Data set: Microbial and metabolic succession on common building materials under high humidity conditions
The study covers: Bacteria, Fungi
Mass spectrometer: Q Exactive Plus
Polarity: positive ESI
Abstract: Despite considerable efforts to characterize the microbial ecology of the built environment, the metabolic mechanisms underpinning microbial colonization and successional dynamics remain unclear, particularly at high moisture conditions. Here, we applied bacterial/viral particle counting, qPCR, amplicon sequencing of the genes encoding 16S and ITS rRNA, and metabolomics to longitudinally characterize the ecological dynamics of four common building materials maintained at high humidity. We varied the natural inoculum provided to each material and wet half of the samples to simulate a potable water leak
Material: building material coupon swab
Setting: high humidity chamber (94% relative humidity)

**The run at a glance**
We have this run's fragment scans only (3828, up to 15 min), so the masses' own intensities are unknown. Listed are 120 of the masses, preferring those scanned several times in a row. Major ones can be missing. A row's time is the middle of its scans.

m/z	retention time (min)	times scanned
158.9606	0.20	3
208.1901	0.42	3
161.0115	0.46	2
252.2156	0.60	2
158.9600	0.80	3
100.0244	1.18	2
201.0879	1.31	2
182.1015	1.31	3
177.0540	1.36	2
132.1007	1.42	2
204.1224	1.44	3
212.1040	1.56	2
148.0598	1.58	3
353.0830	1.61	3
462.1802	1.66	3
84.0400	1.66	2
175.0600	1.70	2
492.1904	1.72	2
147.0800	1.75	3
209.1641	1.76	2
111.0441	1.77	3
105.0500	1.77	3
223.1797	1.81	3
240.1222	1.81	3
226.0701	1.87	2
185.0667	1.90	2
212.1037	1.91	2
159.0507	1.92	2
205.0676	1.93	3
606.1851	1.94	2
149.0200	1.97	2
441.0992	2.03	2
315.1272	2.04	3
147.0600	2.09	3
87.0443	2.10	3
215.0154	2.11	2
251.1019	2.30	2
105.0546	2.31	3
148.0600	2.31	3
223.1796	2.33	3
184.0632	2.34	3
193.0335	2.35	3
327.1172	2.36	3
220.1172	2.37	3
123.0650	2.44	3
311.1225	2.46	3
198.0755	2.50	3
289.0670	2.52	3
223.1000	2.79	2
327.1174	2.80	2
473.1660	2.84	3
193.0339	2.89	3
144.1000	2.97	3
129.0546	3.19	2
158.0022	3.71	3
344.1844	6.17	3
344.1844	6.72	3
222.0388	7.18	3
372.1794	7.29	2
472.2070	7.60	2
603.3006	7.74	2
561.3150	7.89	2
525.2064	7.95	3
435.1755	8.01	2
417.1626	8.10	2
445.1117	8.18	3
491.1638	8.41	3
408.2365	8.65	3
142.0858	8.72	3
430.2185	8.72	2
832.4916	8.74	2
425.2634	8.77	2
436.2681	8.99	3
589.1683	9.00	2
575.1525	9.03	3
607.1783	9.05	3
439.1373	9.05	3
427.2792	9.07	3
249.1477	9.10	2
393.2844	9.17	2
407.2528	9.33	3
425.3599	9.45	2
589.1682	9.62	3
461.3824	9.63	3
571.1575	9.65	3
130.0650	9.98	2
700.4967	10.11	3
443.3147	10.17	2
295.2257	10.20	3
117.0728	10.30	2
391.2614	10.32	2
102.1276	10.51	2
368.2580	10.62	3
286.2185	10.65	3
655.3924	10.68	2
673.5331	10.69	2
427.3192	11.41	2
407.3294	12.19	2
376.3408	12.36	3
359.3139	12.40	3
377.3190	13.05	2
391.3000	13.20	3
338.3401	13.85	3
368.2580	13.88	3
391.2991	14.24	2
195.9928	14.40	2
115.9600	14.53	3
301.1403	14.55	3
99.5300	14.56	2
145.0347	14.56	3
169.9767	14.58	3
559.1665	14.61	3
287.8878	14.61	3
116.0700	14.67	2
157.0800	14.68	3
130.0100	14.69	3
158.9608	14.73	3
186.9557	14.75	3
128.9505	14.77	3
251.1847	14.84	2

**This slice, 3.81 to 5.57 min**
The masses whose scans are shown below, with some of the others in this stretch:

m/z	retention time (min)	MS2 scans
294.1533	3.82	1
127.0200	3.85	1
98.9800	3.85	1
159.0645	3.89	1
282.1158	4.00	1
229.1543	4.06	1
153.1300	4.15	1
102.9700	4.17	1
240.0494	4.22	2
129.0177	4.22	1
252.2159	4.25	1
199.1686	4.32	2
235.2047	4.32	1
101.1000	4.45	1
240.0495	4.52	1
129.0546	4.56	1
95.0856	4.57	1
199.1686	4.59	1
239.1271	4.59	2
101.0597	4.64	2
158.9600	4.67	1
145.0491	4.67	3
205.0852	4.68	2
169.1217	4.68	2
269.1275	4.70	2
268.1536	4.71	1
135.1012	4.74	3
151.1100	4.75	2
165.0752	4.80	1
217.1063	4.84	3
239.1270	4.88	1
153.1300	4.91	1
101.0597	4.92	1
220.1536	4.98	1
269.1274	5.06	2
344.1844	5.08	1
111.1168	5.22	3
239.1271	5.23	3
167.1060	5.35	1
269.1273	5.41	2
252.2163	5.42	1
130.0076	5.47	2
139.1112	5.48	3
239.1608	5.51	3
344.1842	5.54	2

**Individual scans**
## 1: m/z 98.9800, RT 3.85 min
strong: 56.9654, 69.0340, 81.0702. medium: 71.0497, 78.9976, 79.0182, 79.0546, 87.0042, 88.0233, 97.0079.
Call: Unassigned.

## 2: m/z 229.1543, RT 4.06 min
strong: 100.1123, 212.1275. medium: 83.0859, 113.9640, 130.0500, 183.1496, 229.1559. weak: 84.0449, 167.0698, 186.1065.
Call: Likely formula C11H20N2O3 ([M+H]+, ion C11H21N2O3+).
Chance of each structure for C11H20N2O3 [M+H]+: 2-amino-5-(cyclohexylamino)-5-oxopentanoic acid, NC(CCC(=O)NC1CCCCC1)C(=O)O (0.49) | not listed (0.51)
Peak formulas, by exact mass: m/z 83.0859 C6H11+ | m/z 84.0449 C4H6NO+ | m/z 100.1123 C6H14N+ | m/z 130.0500 C5H8NO3+ | m/z 183.1496 C10H19N2O+ | m/z 212.1275 C11H18NO3+ | m/z 229.1559 C11H21N2O3+ (precursor)

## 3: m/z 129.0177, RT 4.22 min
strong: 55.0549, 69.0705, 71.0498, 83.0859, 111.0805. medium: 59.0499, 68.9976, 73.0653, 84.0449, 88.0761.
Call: Composition C5H5O4+; not identified further. May be an in-source fragment. Some main peaks are unassigned, so the spectrum may be mixed.

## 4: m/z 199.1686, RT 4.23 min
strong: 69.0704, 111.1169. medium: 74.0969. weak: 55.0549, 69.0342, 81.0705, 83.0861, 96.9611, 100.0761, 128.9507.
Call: Composition C12H23O2+; not identified further.
Peak formulas, by exact mass: m/z 55.0549 C4H7+ | m/z 69.0342 C4H5O+ | m/z 69.0704 C5H9+ | m/z 81.0705 C6H9+ | m/z 83.0861 C6H11+ | m/z 111.1169 C8H15+

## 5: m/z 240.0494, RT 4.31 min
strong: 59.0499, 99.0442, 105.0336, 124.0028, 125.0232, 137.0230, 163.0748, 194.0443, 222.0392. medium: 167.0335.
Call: Likely formula C10H9NO6 ([M+H]+, ion C10H10NO6+).
Peak formulas, by exact mass: m/z 99.0442 C5H7O2+ | m/z 105.0336 C7H5O+ | m/z 125.0232 C6H5O3+ | m/z 137.0230 C7H5O3+ | m/z 167.0335 C8H7O4+ | m/z 194.0443 C9H8NO4+ | m/z 222.0392 C10H8NO5+

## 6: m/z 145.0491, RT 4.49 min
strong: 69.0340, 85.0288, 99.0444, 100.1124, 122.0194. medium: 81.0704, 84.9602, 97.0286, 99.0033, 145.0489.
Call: Composition C6H9O4+; not identified further.
Peak formulas, by exact mass: m/z 69.0340 C4H5O+ | m/z 85.0288 C4H5O2+ | m/z 97.0286 C5H5O2+ | m/z 99.0444 C5H7O2+ | m/z 145.0489 C6H9O4+ (precursor)

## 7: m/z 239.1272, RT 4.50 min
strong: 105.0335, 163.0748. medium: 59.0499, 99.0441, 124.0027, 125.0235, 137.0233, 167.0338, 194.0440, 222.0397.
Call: Likely formula C13H18O4 ([M+H]+, ion C13H19O4+).
Chance of each structure for C13H18O4 [M+H]+: 1-(2-hydroxypropoxy)propan-2-yl benzoate, CC(O)COCC(C)OC(=O)c1ccccc1 (0.16) | 2-(2-hydroxypropoxy)propyl benzoate, CC(O)COC(C)COC(=O)c1ccccc1 (0.04) | 2-(1-methoxyethoxy)ethyl 2-phenylacetate, COC(C)OCCOC(=O)Cc1ccccc1 (0.04) | 2-(2-methoxyethoxy)ethyl 2-phenylacetate, COCCOCCOC(=O)Cc1ccccc1 (0.03) | not listed (0.73)
Peak formulas, by exact mass: m/z 59.0499 C3H7O+ | m/z 99.0441 C5H7O2+ | m/z 105.0335 C7H5O+ | m/z 125.0235 C6H5O3+ | m/z 137.0233 C7H5O3+ | m/z 163.0748 C10H11O2+ | m/z 167.0338 C8H7O4+

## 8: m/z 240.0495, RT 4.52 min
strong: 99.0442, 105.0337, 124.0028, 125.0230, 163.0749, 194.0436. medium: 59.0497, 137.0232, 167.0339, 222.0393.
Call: Likely formula C10H9NO6 ([M+H]+, ion C10H10NO6+).
Peak formulas, by exact mass: m/z 99.0442 C5H7O2+ | m/z 105.0337 C7H5O+ | m/z 125.0230 C6H5O3+ | m/z 137.0232 C7H5O3+ | m/z 167.0339 C8H7O4+ | m/z 222.0393 C10H8NO5+

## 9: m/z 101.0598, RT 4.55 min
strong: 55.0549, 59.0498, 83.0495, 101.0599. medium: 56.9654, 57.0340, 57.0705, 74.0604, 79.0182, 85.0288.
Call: Composition C5H9O2+; not identified further.
Peak formulas, by exact mass: m/z 55.0549 C4H7+ | m/z 57.0340 C3H5O+ | m/z 57.0705 C4H9+ | m/z 59.0498 C3H7O+ | m/z 83.0495 C5H7O+ | m/z 85.0288 C4H5O2+ | m/z 101.0599 C5H9O2+ (precursor)

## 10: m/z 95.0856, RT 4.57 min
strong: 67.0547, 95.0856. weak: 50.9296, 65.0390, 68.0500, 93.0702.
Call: Composition C7H11+; not identified further.
Peak formulas, by exact mass: m/z 65.0390 C5H5+ | m/z 67.0547 C5H7+ | m/z 95.0856 C7H11+ (precursor)

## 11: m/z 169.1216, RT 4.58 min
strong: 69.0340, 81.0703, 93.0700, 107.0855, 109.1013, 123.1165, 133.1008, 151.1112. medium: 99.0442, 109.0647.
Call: Composition C10H17O2+; not identified further.
Peak formulas, by exact mass: m/z 69.0340 C4H5O+ | m/z 81.0703 C6H9+ | m/z 93.0700 C7H9+ | m/z 99.0442 C5H7O2+ | m/z 107.0855 C8H11+ | m/z 109.0647 C7H9O+ | m/z 109.1013 C8H13+ | m/z 123.1165 C9H15+ | m/z 133.1008 C10H13+ | m/z 151.1112 C10H15O+

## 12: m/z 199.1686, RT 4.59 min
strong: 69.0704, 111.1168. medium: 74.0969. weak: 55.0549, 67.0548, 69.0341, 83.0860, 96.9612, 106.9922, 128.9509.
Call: Composition C12H23O2+; not identified further.
Peak formulas, by exact mass: m/z 55.0549 C4H7+ | m/z 67.0548 C5H7+ | m/z 69.0341 C4H5O+ | m/z 69.0704 C5H9+ | m/z 83.0860 C6H11+ | m/z 111.1168 C8H15+

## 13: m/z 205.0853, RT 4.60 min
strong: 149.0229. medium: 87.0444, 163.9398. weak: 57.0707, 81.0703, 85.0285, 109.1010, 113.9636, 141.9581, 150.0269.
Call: Composition C12H13O3+; not identified further.
Peak formulas, by exact mass: m/z 57.0707 C4H9+ | m/z 87.0444 C4H7O2+ | m/z 149.0229 C8H5O3+

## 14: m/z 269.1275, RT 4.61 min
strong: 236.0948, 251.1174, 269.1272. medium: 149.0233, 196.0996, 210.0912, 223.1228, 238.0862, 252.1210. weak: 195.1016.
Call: Likely formula C16H16N2O2 ([M+H]+, ion C16H17N2O2+).
Chance of each structure for C16H16N2O2 [M+H]+: Rugulovasine B, CNC1Cc2c[nH]c3cccc(c23)C12C=C(C)C(=O)O2 (0.14) | CC1=CC2(O)c3cccc4[nH]cc(c34)CC2N(C)C1=O (0.14) | CN1CC(C(=O)O)=CC2c3cccc4[nH]cc(c34)CC21 (0.03) | not listed (0.69)
Peak formulas, by exact mass: m/z 196.0996 C13H12N2+• | m/z 210.0912 C14H12NO+ | m/z 223.1228 C15H15N2+ | m/z 236.0948 C15H12N2O+• | m/z 238.0862 C15H12NO2+ | m/z 251.1174 C16H15N2O+ | m/z 269.1272 C16H17N2O2+ (precursor)

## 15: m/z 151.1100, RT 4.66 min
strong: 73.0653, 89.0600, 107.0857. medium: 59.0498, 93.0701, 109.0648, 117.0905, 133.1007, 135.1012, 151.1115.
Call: Composition C10H15O+; not identified further.
Peak formulas, by exact mass: m/z 59.0498 C3H7O+ | m/z 73.0653 C4H9O+ | m/z 93.0701 C7H9+ | m/z 107.0857 C8H11+ | m/z 109.0648 C7H9O+ | m/z 133.1007 C10H13+ | m/z 151.1115 C10H15O+ (precursor)

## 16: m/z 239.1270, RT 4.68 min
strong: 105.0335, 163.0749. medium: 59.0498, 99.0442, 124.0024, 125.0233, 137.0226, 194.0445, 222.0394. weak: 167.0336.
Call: Likely formula C13H18O4 ([M+H]+, ion C13H19O4+).
Chance of each structure for C13H18O4 [M+H]+: 2-[2-(2-methoxyethoxy)ethoxy]-1-phenylethanone, COCCOCCOCC(=O)c1ccccc1 (0.14) | 1-(2-hydroxypropoxy)propan-2-yl benzoate, CC(O)COCC(C)OC(=O)c1ccccc1 (0.09) | not listed (0.77)
Peak formulas, by exact mass: m/z 59.0498 C3H7O+ | m/z 99.0442 C5H7O2+ | m/z 105.0335 C7H5O+ | m/z 125.0233 C6H5O3+ | m/z 137.0226 C7H5O3+ | m/z 163.0749 C10H11O2+ | m/z 167.0336 C8H7O4+

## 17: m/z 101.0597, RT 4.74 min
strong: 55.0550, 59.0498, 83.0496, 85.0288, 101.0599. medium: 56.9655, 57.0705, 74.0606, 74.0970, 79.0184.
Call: Likely formula C5H8O2 ([M+H]+, ion C5H9O2+).
Chance of each structure for C5H8O2 [M+H]+: Acetylacetone, CC(=O)CC(C)=O (0.35) | 4-Oxopentanal, CC(=O)CCC=O (0.10) | Glutaraldehyde, O=CCCCC=O (0.09) | not listed (0.46)
Peak formulas, by exact mass: m/z 55.0550 C4H7+ | m/z 57.0705 C4H9+ | m/z 59.0498 C3H7O+ | m/z 83.0496 C5H7O+ | m/z 85.0288 C4H5O2+ | m/z 101.0599 C5H9O2+ (precursor)

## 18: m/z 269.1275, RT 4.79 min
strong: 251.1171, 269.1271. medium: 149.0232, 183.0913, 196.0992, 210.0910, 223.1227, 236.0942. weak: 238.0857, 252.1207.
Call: Likely formula C16H16N2O2 ([M+H]+, ion C16H17N2O2+).
Chance of each structure for C16H16N2O2 [M+H]+: Rugulovasine B, CNC1Cc2c[nH]c3cccc(c23)C12C=C(C)C(=O)O2 (0.48) | CC1=CC2(O)c3cccc4[nH]cc(c34)CC2N(C)C1=O (0.17) | not listed (0.35)
Peak formulas, by exact mass: m/z 183.0913 C12H11N2+ | m/z 196.0992 C13H12N2+• | m/z 210.0910 C14H12NO+ | m/z 223.1227 C15H15N2+ | m/z 236.0942 C15H12N2O+• | m/z 238.0857 C15H12NO2+ | m/z 251.1171 C16H15N2O+ | m/z 269.1271 C16H17N2O2+ (precursor)

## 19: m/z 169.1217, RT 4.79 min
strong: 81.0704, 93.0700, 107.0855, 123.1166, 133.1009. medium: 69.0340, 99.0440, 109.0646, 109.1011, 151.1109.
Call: Likely formula C10H16O2 ([M+H]+, ion C10H17O2+).
Peak formulas, by exact mass: m/z 69.0340 C4H5O+ | m/z 81.0704 C6H9+ | m/z 93.0700 C7H9+ | m/z 99.0440 C5H7O2+ | m/z 107.0855 C8H11+ | m/z 109.0646 C7H9O+ | m/z 109.1011 C8H13+ | m/z 123.1166 C9H15+ | m/z 133.1009 C10H13+ | m/z 151.1109 C10H15O+

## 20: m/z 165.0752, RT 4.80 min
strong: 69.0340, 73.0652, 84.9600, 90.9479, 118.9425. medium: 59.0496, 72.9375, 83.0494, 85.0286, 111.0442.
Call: Likely formula C6H12O5 ([M+H]+, ion C6H13O5+).
Peak formulas, by exact mass: m/z 59.0496 C3H7O+ | m/z 69.0340 C4H5O+ | m/z 73.0652 C4H9O+ | m/z 83.0494 C5H7O+ | m/z 85.0286 C4H5O2+ | m/z 111.0442 C6H7O2+

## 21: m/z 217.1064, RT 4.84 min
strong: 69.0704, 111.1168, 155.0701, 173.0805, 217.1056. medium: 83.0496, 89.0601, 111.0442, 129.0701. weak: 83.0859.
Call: Likely formula C10H16O5 ([M+H]+, ion C10H17O5+).
Peak formulas, by exact mass: m/z 69.0704 C5H9+ | m/z 83.0496 C5H7O+ | m/z 83.0859 C6H11+ | m/z 89.0601 C4H9O2+ | m/z 111.0442 C6H7O2+ | m/z 111.1168 C8H15+ | m/z 155.0701 C8H11O3+ | m/z 173.0805 C8H13O4+ | m/z 217.1056 C10H17O5+ (precursor)

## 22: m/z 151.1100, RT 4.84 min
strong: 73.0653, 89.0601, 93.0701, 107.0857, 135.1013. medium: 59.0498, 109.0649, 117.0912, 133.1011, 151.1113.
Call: Composition C10H15O+; not identified further.
Peak formulas, by exact mass: m/z 59.0498 C3H7O+ | m/z 73.0653 C4H9O+ | m/z 93.0701 C7H9+ | m/z 107.0857 C8H11+ | m/z 109.0649 C7H9O+ | m/z 133.1011 C10H13+ | m/z 151.1113 C10H15O+ (precursor)

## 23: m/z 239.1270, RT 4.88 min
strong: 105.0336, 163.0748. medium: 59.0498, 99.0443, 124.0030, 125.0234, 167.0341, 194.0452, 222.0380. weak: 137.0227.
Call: Likely formula C13H18O4 ([M+H]+, ion C13H19O4+).
Chance of each structure for C13H18O4 [M+H]+: 2-[2-(2-methoxyethoxy)ethoxy]-1-phenylethanone, COCCOCCOCC(=O)c1ccccc1 (0.14) | 1-(2-hydroxypropoxy)propan-2-yl benzoate, CC(O)COCC(C)OC(=O)c1ccccc1 (0.09) | not listed (0.77)
Peak formulas, by exact mass: m/z 59.0498 C3H7O+ | m/z 99.0443 C5H7O2+ | m/z 105.0336 C7H5O+ | m/z 125.0234 C6H5O3+ | m/z 137.0227 C7H5O3+ | m/z 163.0748 C10H11O2+ | m/z 167.0341 C8H7O4+

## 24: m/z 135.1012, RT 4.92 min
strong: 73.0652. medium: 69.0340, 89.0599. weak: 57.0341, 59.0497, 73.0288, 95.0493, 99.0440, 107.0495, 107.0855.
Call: Composition C6H15O3+; not identified further. Likely class: Organooxygen compounds.
Peak formulas, by exact mass: m/z 57.0341 C3H5O+ | m/z 59.0497 C3H7O+ | m/z 69.0340 C4H5O+ | m/z 73.0652 C4H9O+ | m/z 89.0599 C4H9O2+

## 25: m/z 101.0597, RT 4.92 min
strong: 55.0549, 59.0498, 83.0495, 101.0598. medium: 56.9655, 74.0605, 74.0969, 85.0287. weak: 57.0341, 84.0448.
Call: Likely formula C5H8O2 ([M+H]+, ion C5H9O2+).
Chance of each structure for C5H8O2 [M+H]+: Acetylacetone, CC(=O)CC(C)=O (0.35) | 4-Oxopentanal, CC(=O)CCC=O (0.10) | Glutaraldehyde, O=CCCCC=O (0.09) | not listed (0.46)
Peak formulas, by exact mass: m/z 55.0549 C4H7+ | m/z 57.0341 C3H5O+ | m/z 59.0498 C3H7O+ | m/z 83.0495 C5H7O+ | m/z 85.0287 C4H5O2+ | m/z 101.0598 C5H9O2+ (precursor)

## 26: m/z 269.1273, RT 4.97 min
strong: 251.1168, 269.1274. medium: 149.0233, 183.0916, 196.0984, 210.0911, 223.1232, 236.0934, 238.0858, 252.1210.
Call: Likely formula C16H16N2O2 ([M+H]+, ion C16H17N2O2+).
Chance of each structure for C16H16N2O2 [M+H]+: Rugulovasine B, CNC1Cc2c[nH]c3cccc(c23)C12C=C(C)C(=O)O2 (0.48) | CC1=CC2(O)c3cccc4[nH]cc(c34)CC2N(C)C1=O (0.17) | not listed (0.35)
Peak formulas, by exact mass: m/z 183.0916 C12H11N2+ | m/z 196.0984 C13H12N2+• | m/z 210.0911 C14H12NO+ | m/z 223.1232 C15H15N2+ | m/z 236.0934 C15H12N2O+• | m/z 238.0858 C15H12NO2+ | m/z 251.1168 C16H15N2O+ | m/z 269.1274 C16H17N2O2+ (precursor)

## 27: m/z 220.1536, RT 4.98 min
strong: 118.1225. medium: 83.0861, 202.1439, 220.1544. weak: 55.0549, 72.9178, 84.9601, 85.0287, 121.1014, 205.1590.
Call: Likely formula C10H21NO4 ([M+H]+, ion C10H22NO4+).
Peak formulas, by exact mass: m/z 55.0549 C4H7+ | m/z 83.0861 C6H11+ | m/z 85.0287 C4H5O2+ | m/z 118.1225 C6H16NO+ | m/z 121.1014 C9H13+ | m/z 202.1439 C10H20NO3+ | m/z 220.1544 C10H22NO4+ (precursor)

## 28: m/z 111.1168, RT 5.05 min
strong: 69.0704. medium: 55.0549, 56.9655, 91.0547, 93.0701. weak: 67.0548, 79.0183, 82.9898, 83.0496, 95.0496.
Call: Composition C8H15+; not identified further.
Peak formulas, by exact mass: m/z 55.0549 C4H7+ | m/z 67.0548 C5H7+ | m/z 69.0704 C5H9+

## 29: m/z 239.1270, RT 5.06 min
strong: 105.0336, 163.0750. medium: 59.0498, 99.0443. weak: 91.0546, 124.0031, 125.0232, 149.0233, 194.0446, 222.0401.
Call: Likely formula C13H18O4 ([M+H]+, ion C13H19O4+).
Chance of each structure for C13H18O4 [M+H]+: 2-[2-(2-methoxyethoxy)ethoxy]-1-phenylethanone, COCCOCCOCC(=O)c1ccccc1 (0.14) | 1-(2-hydroxypropoxy)propan-2-yl benzoate, CC(O)COCC(C)OC(=O)c1ccccc1 (0.09) | not listed (0.77)
Peak formulas, by exact mass: m/z 59.0498 C3H7O+ | m/z 91.0546 C7H7+ | m/z 99.0443 C5H7O2+ | m/z 105.0336 C7H5O+ | m/z 125.0232 C6H5O3+ | m/z 163.0750 C10H11O2+

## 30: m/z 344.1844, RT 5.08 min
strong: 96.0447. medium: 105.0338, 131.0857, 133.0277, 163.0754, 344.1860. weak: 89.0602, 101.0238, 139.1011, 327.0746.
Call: Composition C20H26NO4+; not identified further.
Peak formulas, by exact mass: m/z 96.0447 C5H6NO+ | m/z 101.0238 C4H5O3+ | m/z 105.0338 C7H5O+ | m/z 131.0857 C10H11+ | m/z 133.0277 C8H5O2+ | m/z 163.0754 C10H11O2+ | m/z 344.1860 C20H26NO4+ (precursor)

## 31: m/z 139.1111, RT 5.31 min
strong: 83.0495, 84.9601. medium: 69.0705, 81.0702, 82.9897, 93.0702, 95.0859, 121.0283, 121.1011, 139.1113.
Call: Composition C9H15O+; not identified further.
Chance of each structure for C9H14O [M+H]+: Trans,cis-2,6-Nonadienal, CCC=CCCC=CC=O (0.14) | 7-methyloct-6-en-1-yn-3-ol, C#CC(O)CCC=C(C)C (0.05) | CC(C)C1C=CC(=O)CC1 (0.05) | not listed (0.76)
Peak formulas, by exact mass: m/z 69.0705 C5H9+ | m/z 81.0702 C6H9+ | m/z 83.0495 C5H7O+ | m/z 93.0702 C7H9+ | m/z 95.0859 C7H11+ | m/z 121.1011 C9H13+ | m/z 139.1113 C9H15O+ (precursor)

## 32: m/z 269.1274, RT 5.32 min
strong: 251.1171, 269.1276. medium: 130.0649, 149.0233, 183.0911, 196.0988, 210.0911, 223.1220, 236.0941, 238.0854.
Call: Likely formula C16H16N2O2 ([M+H]+, ion C16H17N2O2+).
Chance of each structure for C16H16N2O2 [M+H]+: Rugulovasine B, CNC1Cc2c[nH]c3cccc(c23)C12C=C(C)C(=O)O2 (0.48) | CC1=CC2(O)c3cccc4[nH]cc(c34)CC2N(C)C1=O (0.17) | not listed (0.35)
Peak formulas, by exact mass: m/z 130.0649 C9H8N+ | m/z 183.0911 C12H11N2+ | m/z 196.0988 C13H12N2+• | m/z 210.0911 C14H12NO+ | m/z 223.1220 C15H15N2+ | m/z 236.0941 C15H12N2O+• | m/z 238.0854 C15H12NO2+ | m/z 251.1171 C16H15N2O+ | m/z 269.1276 C16H17N2O2+ (precursor)

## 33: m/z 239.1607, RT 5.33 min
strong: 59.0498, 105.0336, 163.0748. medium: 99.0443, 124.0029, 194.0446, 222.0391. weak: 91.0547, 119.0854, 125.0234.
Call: Ion formula probably C12H24NaO3+. Another ion of the same compound would help confirm this.

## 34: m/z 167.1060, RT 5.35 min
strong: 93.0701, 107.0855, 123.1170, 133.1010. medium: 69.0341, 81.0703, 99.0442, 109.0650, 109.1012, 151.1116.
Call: Likely formula C10H14O2 ([M+H]+, ion C10H15O2+).
Chance of each structure for C10H14O2 [M+H]+: Nepetalactone, CC1=COC(=O)C2C(C)CCC12 (0.07) | Wine lactone, CC1=CC2OC(=O)C(C)C2CC1 (0.04) | not listed (0.89)
Peak formulas, by exact mass: m/z 69.0341 C4H5O+ | m/z 81.0703 C6H9+ | m/z 93.0701 C7H9+ | m/z 99.0442 C5H7O2+ | m/z 107.0855 C8H11+ | m/z 109.0650 C7H9O+ | m/z 109.1012 C8H13+ | m/z 123.1170 C9H15+

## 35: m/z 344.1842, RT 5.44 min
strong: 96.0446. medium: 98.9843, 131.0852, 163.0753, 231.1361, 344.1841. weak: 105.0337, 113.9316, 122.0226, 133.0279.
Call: Composition C20H26NO4+; not identified further.
Peak formulas, by exact mass: m/z 96.0446 C5H6NO+ | m/z 105.0337 C7H5O+ | m/z 122.0226 C6H4NO2+ | m/z 131.0852 C10H11+ | m/z 133.0279 C8H5O2+ | m/z 163.0753 C10H11O2+ | m/z 344.1841 C20H26NO4+ (precursor)

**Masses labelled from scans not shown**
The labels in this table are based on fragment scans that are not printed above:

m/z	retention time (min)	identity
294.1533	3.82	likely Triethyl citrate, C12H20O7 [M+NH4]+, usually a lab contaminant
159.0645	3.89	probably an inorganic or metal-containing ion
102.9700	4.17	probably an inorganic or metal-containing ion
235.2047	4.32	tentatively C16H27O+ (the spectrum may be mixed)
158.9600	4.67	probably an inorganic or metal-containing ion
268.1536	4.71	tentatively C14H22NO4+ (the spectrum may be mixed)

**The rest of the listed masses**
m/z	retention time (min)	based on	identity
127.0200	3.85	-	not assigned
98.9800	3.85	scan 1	not assigned
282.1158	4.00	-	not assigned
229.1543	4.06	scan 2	probably C11H20N2O3 [M+H]+
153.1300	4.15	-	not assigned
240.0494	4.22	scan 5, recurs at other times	probably C10H9NO6 [M+H]+ (perhaps background, or a peak's tail)
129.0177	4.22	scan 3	probably C5H5O4+ (the spectrum may be mixed)
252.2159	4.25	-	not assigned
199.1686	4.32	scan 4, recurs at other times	C12H23O2+ (perhaps background, or a peak's tail)
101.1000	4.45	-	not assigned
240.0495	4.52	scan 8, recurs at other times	probably C10H9NO6 [M+H]+ (perhaps background, or a peak's tail)
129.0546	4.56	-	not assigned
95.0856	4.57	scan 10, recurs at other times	C7H11+ (perhaps background, or a peak's tail)
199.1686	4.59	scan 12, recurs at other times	C12H23O2+ (perhaps background, or a peak's tail)
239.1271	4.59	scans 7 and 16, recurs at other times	probably C13H18O4 [M+H]+ (perhaps background, or a peak's tail)
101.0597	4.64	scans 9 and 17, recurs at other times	probably C5H8O2 [M+H]+ (perhaps background, or a peak's tail)
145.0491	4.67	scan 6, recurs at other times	C6H9O4+ (perhaps background, or a peak's tail)
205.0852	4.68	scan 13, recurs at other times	C12H13O3+ (perhaps background, or a peak's tail)
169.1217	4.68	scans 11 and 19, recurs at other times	probably C10H16O2 [M+H]+ (perhaps background, or a peak's tail)
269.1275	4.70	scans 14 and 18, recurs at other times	probably C16H16N2O2 [M+H]+ (perhaps background, or a peak's tail)
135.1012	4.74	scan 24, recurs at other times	C6H15O3+ (perhaps background, or a peak's tail)
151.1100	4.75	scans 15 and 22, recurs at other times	C10H15O+ (perhaps background, or a peak's tail)
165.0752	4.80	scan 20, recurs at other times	probably C6H12O5 [M+H]+ (perhaps background, or a peak's tail)
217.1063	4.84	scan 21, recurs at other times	probably C10H16O5 [M+H]+ (perhaps background, or a peak's tail)
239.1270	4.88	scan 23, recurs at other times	probably C13H18O4 [M+H]+ (perhaps background, or a peak's tail)
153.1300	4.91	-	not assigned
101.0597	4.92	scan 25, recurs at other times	probably C5H8O2 [M+H]+ (perhaps background, or a peak's tail)
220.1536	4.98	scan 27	probably C10H21NO4 [M+H]+
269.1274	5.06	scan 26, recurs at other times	probably C16H16N2O2 [M+H]+ (perhaps background, or a peak's tail)
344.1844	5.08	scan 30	C20H26NO4+
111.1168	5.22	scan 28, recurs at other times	C8H15+ (perhaps background, or a peak's tail)
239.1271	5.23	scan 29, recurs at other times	probably C13H18O4 [M+H]+ (perhaps background, or a peak's tail)
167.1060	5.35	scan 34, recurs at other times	probably C10H14O2 [M+H]+ (perhaps background, or a peak's tail)
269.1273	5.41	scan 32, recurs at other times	probably C16H16N2O2 [M+H]+ (perhaps background, or a peak's tail)
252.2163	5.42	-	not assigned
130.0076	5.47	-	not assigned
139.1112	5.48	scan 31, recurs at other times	C9H15O+ (perhaps background, or a peak's tail)
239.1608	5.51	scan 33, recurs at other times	tentatively C12H24NaO3+ (perhaps background, or a peak's tail)
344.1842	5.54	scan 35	C20H26NO4+